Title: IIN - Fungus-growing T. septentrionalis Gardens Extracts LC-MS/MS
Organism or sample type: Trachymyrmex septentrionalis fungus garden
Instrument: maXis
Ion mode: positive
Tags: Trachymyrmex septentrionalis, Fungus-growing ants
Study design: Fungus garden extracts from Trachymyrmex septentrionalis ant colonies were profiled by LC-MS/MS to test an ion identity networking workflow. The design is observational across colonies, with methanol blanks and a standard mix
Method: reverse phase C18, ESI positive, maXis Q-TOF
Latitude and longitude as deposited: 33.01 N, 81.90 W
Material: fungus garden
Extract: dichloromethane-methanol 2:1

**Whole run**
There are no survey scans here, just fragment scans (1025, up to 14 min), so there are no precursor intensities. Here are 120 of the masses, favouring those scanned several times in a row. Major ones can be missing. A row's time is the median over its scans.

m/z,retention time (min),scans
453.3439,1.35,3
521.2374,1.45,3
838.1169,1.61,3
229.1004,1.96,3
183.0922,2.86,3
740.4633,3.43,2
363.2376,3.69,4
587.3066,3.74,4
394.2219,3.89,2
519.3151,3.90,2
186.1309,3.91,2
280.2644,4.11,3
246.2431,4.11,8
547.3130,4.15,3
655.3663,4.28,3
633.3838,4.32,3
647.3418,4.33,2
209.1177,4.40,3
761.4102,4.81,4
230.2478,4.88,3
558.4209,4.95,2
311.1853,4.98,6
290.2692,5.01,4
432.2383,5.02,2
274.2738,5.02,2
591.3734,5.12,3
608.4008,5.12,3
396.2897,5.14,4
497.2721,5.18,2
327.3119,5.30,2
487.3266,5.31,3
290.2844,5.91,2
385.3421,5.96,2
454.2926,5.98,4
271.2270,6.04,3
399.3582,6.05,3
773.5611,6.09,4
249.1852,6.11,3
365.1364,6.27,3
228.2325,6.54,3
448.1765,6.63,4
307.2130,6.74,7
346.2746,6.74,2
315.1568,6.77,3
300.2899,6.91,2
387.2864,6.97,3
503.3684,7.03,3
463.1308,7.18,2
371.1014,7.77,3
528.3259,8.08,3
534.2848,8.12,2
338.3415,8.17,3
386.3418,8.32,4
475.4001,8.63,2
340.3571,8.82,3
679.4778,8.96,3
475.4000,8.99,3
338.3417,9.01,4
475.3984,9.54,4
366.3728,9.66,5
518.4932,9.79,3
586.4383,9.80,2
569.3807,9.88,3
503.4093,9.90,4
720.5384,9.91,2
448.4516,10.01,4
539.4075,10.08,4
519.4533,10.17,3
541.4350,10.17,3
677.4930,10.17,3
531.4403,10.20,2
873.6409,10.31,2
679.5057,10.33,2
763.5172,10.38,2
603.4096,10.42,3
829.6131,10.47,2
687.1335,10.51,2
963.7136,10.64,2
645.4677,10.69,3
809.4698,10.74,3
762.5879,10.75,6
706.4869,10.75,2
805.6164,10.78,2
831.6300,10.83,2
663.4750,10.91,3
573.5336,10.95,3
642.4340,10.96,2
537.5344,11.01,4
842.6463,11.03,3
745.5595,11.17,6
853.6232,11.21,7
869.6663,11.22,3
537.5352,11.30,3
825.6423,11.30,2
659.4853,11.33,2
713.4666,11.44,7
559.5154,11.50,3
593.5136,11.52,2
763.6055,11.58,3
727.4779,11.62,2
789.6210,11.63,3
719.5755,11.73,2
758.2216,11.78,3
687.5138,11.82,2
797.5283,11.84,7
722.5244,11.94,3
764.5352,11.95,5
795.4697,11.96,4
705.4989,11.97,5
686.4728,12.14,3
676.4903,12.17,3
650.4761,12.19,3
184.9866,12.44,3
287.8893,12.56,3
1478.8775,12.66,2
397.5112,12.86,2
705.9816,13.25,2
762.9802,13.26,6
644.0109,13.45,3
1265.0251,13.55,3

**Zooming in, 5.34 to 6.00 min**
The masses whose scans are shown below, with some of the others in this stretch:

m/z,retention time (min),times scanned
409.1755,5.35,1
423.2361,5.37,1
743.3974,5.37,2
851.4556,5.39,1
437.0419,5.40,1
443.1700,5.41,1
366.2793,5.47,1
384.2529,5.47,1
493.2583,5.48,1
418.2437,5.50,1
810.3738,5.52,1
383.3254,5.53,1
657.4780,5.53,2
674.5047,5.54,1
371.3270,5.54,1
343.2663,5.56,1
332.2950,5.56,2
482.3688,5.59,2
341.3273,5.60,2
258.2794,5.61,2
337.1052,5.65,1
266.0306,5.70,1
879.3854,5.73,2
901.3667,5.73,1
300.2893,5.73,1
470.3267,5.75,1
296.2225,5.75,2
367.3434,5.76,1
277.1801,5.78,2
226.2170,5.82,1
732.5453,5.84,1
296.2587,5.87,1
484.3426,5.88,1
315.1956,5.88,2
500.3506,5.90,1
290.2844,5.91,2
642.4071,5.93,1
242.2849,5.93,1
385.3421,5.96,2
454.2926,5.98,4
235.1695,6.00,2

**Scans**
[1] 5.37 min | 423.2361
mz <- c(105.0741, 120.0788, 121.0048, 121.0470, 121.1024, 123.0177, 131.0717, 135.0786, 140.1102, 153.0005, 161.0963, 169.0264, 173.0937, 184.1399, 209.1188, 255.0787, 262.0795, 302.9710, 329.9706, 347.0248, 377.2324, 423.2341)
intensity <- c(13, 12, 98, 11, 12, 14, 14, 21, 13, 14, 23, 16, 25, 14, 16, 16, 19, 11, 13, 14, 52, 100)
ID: Mass differences fit CH2O2 to 377.2324. Fragments with one fitting formula: 121.1024 C9H13+.

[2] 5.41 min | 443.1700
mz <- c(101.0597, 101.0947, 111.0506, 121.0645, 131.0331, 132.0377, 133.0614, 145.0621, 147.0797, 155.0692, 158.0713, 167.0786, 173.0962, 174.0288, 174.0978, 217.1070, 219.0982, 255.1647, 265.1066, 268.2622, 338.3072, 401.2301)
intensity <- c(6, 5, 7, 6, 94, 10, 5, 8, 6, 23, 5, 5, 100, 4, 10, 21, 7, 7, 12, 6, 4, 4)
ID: Tentative composition C24H27O8+. Confidence 0.55.
Annotated peaks: m/z 101.0597 C5H9O2+; m/z 101.0947 C6H13O+; m/z 121.0645 C8H9O+; m/z 131.0331 C5H7O4+; m/z 147.0797 C10H11O+; m/z 155.0692 C8H11O3+; m/z 173.0962 C12H13O+; m/z 217.1070 C10H17O5+; m/z 265.1066 C14H17O5+

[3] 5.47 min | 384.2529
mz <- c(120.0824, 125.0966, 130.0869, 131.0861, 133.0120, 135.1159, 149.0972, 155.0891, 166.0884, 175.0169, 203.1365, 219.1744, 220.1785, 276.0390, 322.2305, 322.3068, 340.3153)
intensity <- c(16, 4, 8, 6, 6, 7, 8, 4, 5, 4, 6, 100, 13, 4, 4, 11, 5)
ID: Tentative composition C24H34NO3+. Confidence 0.81.
Annotated peaks: m/z 125.0966 C8H13O+; m/z 130.0869 C6H12NO2+; m/z 131.0861 C10H11+; m/z 135.1159 C10H15+; m/z 149.0972 C10H13O+; m/z 219.1744 C15H23O+

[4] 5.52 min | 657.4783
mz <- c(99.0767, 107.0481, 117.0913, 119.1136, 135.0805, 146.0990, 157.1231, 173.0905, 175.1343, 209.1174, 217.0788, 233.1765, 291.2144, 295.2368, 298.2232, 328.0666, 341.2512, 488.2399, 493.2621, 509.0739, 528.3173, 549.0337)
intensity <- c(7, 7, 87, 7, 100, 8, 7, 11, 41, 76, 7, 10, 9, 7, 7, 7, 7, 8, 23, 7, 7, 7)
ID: Likely PPG (11), CC(O)COC(C)COC(C)COC(C)COC(C)COC(C)COC(C)COC(C)COC(C)COC(C)COC(C)CO (C33H68O12, [M+H]+). This scan alone may not settle the call. Confidence 0.79.
Chance of each structure for C33H68O12 [M+H]+: PPG (11), CC(O)COC(C)COC(C)COC(C)COC(C)COC(C)COC(C)COC(C)COC(C)COC(C)COC(C)CO, p=79%; not listed, p=21%
Annotated peaks: m/z 107.0481 C7H7O+; m/z 117.0913 C6H13O2+; m/z 135.0805 C9H11O+; m/z 157.1231 C9H17O2+; m/z 209.1174 C12H17O3+; m/z 233.1765 C12H25O4+; m/z 291.2144 C15H31O5+

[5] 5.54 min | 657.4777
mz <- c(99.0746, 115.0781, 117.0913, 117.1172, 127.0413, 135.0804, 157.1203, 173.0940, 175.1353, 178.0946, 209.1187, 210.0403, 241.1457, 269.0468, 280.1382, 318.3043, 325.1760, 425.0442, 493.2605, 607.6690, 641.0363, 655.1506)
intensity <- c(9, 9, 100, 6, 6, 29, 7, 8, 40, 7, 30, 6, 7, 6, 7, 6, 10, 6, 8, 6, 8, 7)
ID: Likely PPG (11), CC(O)COC(C)COC(C)COC(C)COC(C)COC(C)COC(C)COC(C)COC(C)COC(C)COC(C)CO (C33H68O12, [M+H]+). Confidence 0.85. Class: Organooxygen compounds.
Chance of each structure for C33H68O12 [M+H]+: PPG (11), CC(O)COC(C)COC(C)COC(C)COC(C)COC(C)COC(C)COC(C)COC(C)COC(C)COC(C)CO, p=85%; not listed, p=15%
Annotated peaks: m/z 117.0913 C6H13O2+; m/z 135.0804 C9H11O+; m/z 209.1187 C12H17O3+

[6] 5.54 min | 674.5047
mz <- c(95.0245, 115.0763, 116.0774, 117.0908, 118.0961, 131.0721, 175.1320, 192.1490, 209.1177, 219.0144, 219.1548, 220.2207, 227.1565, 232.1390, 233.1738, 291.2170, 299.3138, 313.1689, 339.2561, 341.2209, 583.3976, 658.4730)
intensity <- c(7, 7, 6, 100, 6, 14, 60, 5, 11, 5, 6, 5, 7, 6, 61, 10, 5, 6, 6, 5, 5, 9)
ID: Elutes with scan 4, and the two masses fit one molecule, C33H68O12, as [M+H]+ there and [M+NH4]+ here. That would make the ion C33H72NO12+.
Annotated peaks: m/z 115.0763 C6H11O2+; m/z 117.0908 C6H13O2+; m/z 175.1320 C9H19O3+; m/z 209.1177 C12H17O3+; m/z 219.0144 C7H7O8+; m/z 233.1738 C12H25O4+; m/z 291.2170 C15H31O5+; m/z 658.4730 C32H68NO12+ (loss of CH4)

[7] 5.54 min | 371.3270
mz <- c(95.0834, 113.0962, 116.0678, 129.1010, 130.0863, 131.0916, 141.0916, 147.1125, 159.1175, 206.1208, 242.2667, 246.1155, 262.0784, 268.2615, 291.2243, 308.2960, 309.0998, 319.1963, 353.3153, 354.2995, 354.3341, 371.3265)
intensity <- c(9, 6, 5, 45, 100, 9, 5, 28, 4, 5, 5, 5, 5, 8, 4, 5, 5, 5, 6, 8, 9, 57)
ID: The ion is C21H43N2O3+. Confidence 0.99.
Annotated peaks: m/z 113.0962 C7H13O+; m/z 129.1010 C6H13N2O+; m/z 130.0863 C6H12NO2+; m/z 141.0916 C8H13O2+; m/z 147.1125 C6H15N2O2+; m/z 159.1175 C12H15+; m/z 268.2615 C17H34NO+; m/z 308.2960 C20H38NO+ (loss of CH5NO2); m/z 353.3153 C21H41N2O2+ (loss of H2O); m/z 354.2995 C21H40NO3+ (loss of NH3); m/z 371.3265 precursor

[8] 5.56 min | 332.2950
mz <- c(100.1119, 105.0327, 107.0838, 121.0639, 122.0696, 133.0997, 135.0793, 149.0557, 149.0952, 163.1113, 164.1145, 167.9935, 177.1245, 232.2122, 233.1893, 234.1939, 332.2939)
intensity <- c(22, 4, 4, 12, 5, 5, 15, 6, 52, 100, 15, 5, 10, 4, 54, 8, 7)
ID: Likely formula C22H37NO ([M+H]+, ion C22H38NO+). Confidence 0.95.
Annotated peaks: m/z 100.1119 C6H14N+; m/z 105.0327 C7H5O+; m/z 121.0639 C8H9O+; m/z 133.0997 C10H13+; m/z 135.0793 C9H11O+; m/z 149.0952 C10H13O+; m/z 163.1113 C11H15O+; m/z 233.1893 C16H25O+ (loss of C6H13N); m/z 332.2939 precursor

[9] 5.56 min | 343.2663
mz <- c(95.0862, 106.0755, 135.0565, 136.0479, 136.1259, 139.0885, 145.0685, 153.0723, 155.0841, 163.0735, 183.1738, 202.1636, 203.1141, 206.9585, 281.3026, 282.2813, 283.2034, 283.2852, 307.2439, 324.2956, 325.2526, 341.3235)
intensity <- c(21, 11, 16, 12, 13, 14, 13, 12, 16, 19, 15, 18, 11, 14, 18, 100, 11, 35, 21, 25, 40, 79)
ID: Mass differences fit 2 H2O to 307.2439. Fragments with one fitting formula: 95.0862 C7H11+.

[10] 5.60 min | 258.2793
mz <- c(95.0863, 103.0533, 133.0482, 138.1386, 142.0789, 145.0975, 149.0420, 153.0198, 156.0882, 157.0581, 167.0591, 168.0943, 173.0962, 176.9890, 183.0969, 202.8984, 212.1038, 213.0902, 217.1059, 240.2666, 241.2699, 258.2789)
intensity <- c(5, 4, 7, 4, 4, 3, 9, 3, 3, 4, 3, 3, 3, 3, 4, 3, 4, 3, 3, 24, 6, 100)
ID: Tentative composition C16H36NO+.

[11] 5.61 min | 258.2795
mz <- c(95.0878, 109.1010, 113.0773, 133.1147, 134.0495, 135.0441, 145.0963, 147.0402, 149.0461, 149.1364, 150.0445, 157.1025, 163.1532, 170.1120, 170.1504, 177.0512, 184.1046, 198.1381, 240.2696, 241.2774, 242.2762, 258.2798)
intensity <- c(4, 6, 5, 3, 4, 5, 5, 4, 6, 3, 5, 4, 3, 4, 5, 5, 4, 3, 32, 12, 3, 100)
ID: Tentative composition C16H36NO+.

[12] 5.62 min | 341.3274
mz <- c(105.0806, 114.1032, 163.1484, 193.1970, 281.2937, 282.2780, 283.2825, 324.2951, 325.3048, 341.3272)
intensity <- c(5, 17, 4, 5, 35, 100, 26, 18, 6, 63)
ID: [M+H]+ of C19H40N4O; probably N-[4-(diaminomethylideneamino)butyl]tetradecanamide, CCCCCCCCCCCCCC(=O)NCCCCN=C(N)N or a near isomer. Confidence 0.74. Class: Carboximidic acids and derivatives.
Chance of each structure for C19H40N4O [M+H]+: N-[4-(diaminomethylideneamino)butyl]tetradecanamide, CCCCCCCCCCCCCC(=O)NCCCCN=C(N)N, p=43%; 5-(diaminomethylideneamino)-N-tridecylpentanamide, CCCCCCCCCCCCCNC(=O)CCCCN=C(N)N, p=4%; not listed, p=53%
Annotated peaks: m/z 114.1032 C5H12N3+; m/z 163.1484 C12H19+; m/z 281.2937 C18H37N2+ (loss of CH4N2O); m/z 282.2780 C18H36NO+ (loss of CH5N3); m/z 341.3272 precursor

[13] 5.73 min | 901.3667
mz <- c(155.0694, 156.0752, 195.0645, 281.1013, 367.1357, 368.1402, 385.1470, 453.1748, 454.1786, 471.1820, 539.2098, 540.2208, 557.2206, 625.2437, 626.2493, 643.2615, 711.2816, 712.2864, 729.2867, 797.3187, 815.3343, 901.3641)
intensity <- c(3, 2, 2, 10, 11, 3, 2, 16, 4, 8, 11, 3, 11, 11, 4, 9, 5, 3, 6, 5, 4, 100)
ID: Likely CC(O)CC(=O)OC(C)CC(=O)OC(C)CC(=O)OC(C)CC(=O)OC(C)CC(=O)OC(C)CC(=O)OC(C)CC(=O)OC(C)CC(=O)OC(C)CC(=O)OC(C)CC(=O)O (C40H62O21, [M+Na]+). Confidence 0.74. Class: Carboxylic acids and derivatives.
Chance of each structure for C40H62O21 [M+Na]+: CC(O)CC(=O)OC(C)CC(=O)OC(C)CC(=O)OC(C)CC(=O)OC(C)CC(=O)OC(C)CC(=O)OC(C)CC(=O)OC(C)CC(=O)OC(C)CC(=O)OC(C)CC(=O)O, p=74%; not listed, p=26%
Annotated peaks: m/z 155.0694 C8H11O3+; m/z 195.0645 C10H11O4+; m/z 729.2867 C30H49O20+; m/z 901.3641 precursor

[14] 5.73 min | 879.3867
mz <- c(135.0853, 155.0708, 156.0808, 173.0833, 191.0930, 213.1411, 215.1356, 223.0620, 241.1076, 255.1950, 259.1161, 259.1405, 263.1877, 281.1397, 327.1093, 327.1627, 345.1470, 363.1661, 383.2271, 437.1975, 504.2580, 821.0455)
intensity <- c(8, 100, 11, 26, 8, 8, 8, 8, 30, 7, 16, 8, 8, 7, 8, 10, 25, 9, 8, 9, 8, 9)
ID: Comes out with scan 13, and the two masses fit one molecule, C40H62O21, as [M+Na]+ there and [M+H]+ here. The ion is then C40H63O21+.
Chance of each structure for C40H62O21 [M+H]+: CC(O)CC(=O)OC(C)CC(=O)OC(C)CC(=O)OC(C)CC(=O)OC(C)CC(=O)OC(C)CC(=O)OC(C)CC(=O)OC(C)CC(=O)OC(C)CC(=O)OC(C)CC(=O)O, p=31%; not listed, p=69%
Annotated peaks: m/z 155.0708 C8H11O3+; m/z 241.1076 C12H17O5+; m/z 255.1950 C15H27O3+; m/z 259.1161 C12H19O6+; m/z 281.1397 C15H21O5+; m/z 327.1093 C15H19O8+; m/z 327.1627 C13H27O9+; m/z 345.1470 C23H21O3+; m/z 363.1661 C16H27O9+; m/z 383.2271 C17H35O9+; m/z 437.1975 C26H29O6+

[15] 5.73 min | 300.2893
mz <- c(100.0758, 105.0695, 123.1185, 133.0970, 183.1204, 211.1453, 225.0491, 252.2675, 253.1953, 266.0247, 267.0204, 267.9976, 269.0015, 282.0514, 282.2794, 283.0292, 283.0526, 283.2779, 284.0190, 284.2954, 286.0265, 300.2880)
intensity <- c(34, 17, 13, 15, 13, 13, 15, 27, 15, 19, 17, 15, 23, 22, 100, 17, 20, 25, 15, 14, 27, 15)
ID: Tentatively the lipid SPB 18:1;O2 (C18H37NO2, [M+H]+). Much of the strong signal is not assigned to this ion.

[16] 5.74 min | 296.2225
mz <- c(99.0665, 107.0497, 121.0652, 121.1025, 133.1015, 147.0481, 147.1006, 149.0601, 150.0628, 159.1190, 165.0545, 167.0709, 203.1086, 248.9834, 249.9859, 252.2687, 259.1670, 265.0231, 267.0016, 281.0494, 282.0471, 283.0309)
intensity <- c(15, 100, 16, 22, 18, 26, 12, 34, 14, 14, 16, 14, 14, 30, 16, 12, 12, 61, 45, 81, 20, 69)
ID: Tentative composition C17H30NO3+. Much of the strong signal is not assigned to this ion.

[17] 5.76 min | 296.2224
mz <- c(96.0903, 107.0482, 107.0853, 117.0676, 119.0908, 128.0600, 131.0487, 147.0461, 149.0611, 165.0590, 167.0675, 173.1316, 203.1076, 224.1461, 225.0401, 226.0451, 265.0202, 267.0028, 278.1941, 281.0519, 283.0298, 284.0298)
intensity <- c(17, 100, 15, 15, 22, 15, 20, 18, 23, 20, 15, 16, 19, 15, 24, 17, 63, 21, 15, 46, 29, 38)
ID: Tentative composition C17H30NO3+. Much of the strong signal is not assigned to this ion.

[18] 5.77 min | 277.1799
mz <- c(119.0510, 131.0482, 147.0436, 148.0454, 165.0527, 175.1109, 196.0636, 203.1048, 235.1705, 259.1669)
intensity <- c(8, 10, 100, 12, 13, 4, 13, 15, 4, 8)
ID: Likely formula C17H24O3 ([M+H]+, ion C17H25O3+). Confidence 0.94.
Chance of each structure for C17H24O3 [M+H]+: 3,5-Di-tert-butyl-4-hydroxycinnamic acid, (E)-, CC(C)(C)c1cc(C=CC(=O)O)cc(C(C)(C)C)c1O, p=48%; butyl 3-(4-butoxyphenyl)prop-2-enoate, CCCCOC(=O)C=Cc1ccc(OCCCC)cc1, p=6%; not listed, p=46%
Annotated peaks: m/z 131.0482 C9H7O+; m/z 147.0436 C9H7O2+; m/z 175.1109 C12H15O+; m/z 203.1048 C13H15O2+ (loss of C4H10O); m/z 235.1705 C15H23O2+ (loss of C2H2O); m/z 259.1669 C17H23O2+ (loss of H2O)

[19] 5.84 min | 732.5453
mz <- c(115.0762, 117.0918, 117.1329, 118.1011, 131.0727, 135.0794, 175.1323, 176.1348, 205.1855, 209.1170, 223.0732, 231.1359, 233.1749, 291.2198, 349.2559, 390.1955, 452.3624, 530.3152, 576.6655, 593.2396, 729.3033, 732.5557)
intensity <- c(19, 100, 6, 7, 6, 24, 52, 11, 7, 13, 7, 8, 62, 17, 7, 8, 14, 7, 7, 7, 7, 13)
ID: Tentatively PPG (12), CC(O)COC(C)COC(C)COC(C)COC(C)COC(C)COC(C)COC(C)COC(C)COC(C)COC(C)COC(C)CO (C36H74O13, [M+NH4]+). Confidence 0.54.
Chance of each structure for C36H74O13 [M+NH4]+: PPG (12), CC(O)COC(C)COC(C)COC(C)COC(C)COC(C)COC(C)COC(C)COC(C)COC(C)COC(C)COC(C)CO, p=54%; not listed, p=46%
Annotated peaks: m/z 115.0762 C6H11O2+; m/z 117.0918 C6H13O2+; m/z 135.0794 C9H11O+; m/z 175.1323 C9H19O3+; m/z 209.1170 C12H17O3+; m/z 231.1359 C15H19O2+; m/z 233.1749 C12H25O4+; m/z 349.2559 C18H37O6+; m/z 390.1955 C14H32NO11+

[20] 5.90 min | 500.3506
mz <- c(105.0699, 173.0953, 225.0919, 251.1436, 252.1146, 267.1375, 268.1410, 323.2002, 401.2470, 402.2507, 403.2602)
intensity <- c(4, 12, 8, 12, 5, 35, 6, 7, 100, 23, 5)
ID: Ranked ion formulas (unconfirmed): C27H51NO5P+, score 0.08.

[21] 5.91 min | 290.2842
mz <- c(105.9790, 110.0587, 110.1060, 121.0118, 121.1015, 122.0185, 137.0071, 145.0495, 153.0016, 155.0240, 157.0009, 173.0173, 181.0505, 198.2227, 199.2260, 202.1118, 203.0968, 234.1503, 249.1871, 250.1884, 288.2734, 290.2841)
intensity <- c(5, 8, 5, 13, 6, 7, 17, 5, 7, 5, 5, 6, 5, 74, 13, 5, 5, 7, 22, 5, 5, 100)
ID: Tentative composition C20H36N+. Confidence 0.86. Class: Benzene and substituted derivatives.
Annotated peaks: m/z 121.1015 C9H13+; m/z 198.2227 C13H28N+ (loss of C7H8); m/z 290.2841 precursor

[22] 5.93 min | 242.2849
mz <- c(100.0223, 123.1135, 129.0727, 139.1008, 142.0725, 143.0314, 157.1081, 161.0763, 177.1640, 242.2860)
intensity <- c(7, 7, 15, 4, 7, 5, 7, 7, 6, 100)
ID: Tentative composition C16H36N+.

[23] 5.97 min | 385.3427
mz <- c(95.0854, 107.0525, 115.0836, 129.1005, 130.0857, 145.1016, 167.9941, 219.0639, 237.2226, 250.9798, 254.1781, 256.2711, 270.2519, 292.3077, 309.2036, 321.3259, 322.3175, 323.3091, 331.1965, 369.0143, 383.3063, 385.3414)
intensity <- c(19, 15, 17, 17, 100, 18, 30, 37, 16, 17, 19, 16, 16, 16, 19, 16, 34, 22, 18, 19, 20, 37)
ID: Tentative composition C22H45N2O3+. This scan alone may not settle the call. Much of the strong signal is not assigned to this ion.

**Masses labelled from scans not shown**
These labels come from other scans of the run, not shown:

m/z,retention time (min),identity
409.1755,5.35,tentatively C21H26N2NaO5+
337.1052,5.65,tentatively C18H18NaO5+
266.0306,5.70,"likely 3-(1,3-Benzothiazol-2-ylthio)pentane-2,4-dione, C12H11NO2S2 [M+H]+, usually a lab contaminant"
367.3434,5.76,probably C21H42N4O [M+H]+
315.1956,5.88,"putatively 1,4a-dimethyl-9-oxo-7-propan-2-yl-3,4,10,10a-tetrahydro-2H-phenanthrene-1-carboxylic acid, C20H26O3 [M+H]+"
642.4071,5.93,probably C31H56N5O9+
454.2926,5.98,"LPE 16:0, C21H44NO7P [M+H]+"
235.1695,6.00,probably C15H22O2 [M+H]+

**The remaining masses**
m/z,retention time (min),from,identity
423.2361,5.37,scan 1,unknown
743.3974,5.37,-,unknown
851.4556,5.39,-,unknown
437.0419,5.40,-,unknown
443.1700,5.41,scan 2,tentatively C24H27O8+
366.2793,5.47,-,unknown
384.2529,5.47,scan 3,tentatively C24H34NO3+
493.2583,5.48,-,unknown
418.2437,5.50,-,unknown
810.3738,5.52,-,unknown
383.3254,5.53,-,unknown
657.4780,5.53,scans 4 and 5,"likely PPG (11), C33H68O12 [M+H]+, usually a lab contaminant"
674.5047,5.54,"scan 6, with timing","probably [M+NH4]+ of the molecule that gives 657.4780 (likely PPG (11)), usually a lab contaminant"
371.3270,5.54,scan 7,C21H43N2O3+
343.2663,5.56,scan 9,unknown
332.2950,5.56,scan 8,probably C22H37NO [M+H]+
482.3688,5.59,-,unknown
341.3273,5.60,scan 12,"likely N-[4-(diaminomethylideneamino)butyl]tetradecanamide or an isomer, C19H40N4O [M+H]+"
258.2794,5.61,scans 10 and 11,tentatively C16H36NO+
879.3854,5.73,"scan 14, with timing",probably [M+H]+ of the molecule that gives 901.3667 (C40H62O21)
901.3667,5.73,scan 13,"likely CC(O)CC(=O)OC(C)CC(=O)OC(C)CC(=O)OC(C)CC(=O)OC(C)CC(=O)OC(C)CC(=O)OC(C)CC(=O)OC(C)CC(=O)OC(C)CC(=O)OC(C)CC(=O)O, C40H62O21 [M+Na]+"
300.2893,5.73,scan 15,"tentatively SPB 18:1;O2, C18H37NO2 [M+H]+ (the spectrum may be mixed)"
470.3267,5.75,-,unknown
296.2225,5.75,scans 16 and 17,tentatively C17H30NO3+ (the spectrum may be mixed)
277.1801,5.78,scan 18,probably C17H24O3 [M+H]+
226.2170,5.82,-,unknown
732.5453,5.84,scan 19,"tentatively PPG (12), C36H74O13 [M+NH4]+, usually a lab contaminant"
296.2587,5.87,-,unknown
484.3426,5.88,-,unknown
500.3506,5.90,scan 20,unknown
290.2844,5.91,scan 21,tentatively C20H36N+
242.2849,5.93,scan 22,tentatively C16H36N+
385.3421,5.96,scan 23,tentatively C22H45N2O3+ (the spectrum may be mixed)

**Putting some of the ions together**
- At 5.53 min, 2 masses probably come from one molecule, likely PPG (11) (C33H68O12), usually a lab contaminant: 657.4780 [M+H]+ and 674.5047 [M+NH4]+.
- At 5.73 min, 2 masses probably come from one molecule, likely CC(O)CC(=O)OC(C)CC(=O)OC(C)CC(=O)OC(C)CC(=O)OC(C)CC(=O)OC(C)CC(=O)OC(C)CC(=O)OC(C)CC(=O)OC(C)CC(=O)OC(C)CC(=O)O (C40H62O21): 901.3667 [M+Na]+ and 879.3854 [M+H]+.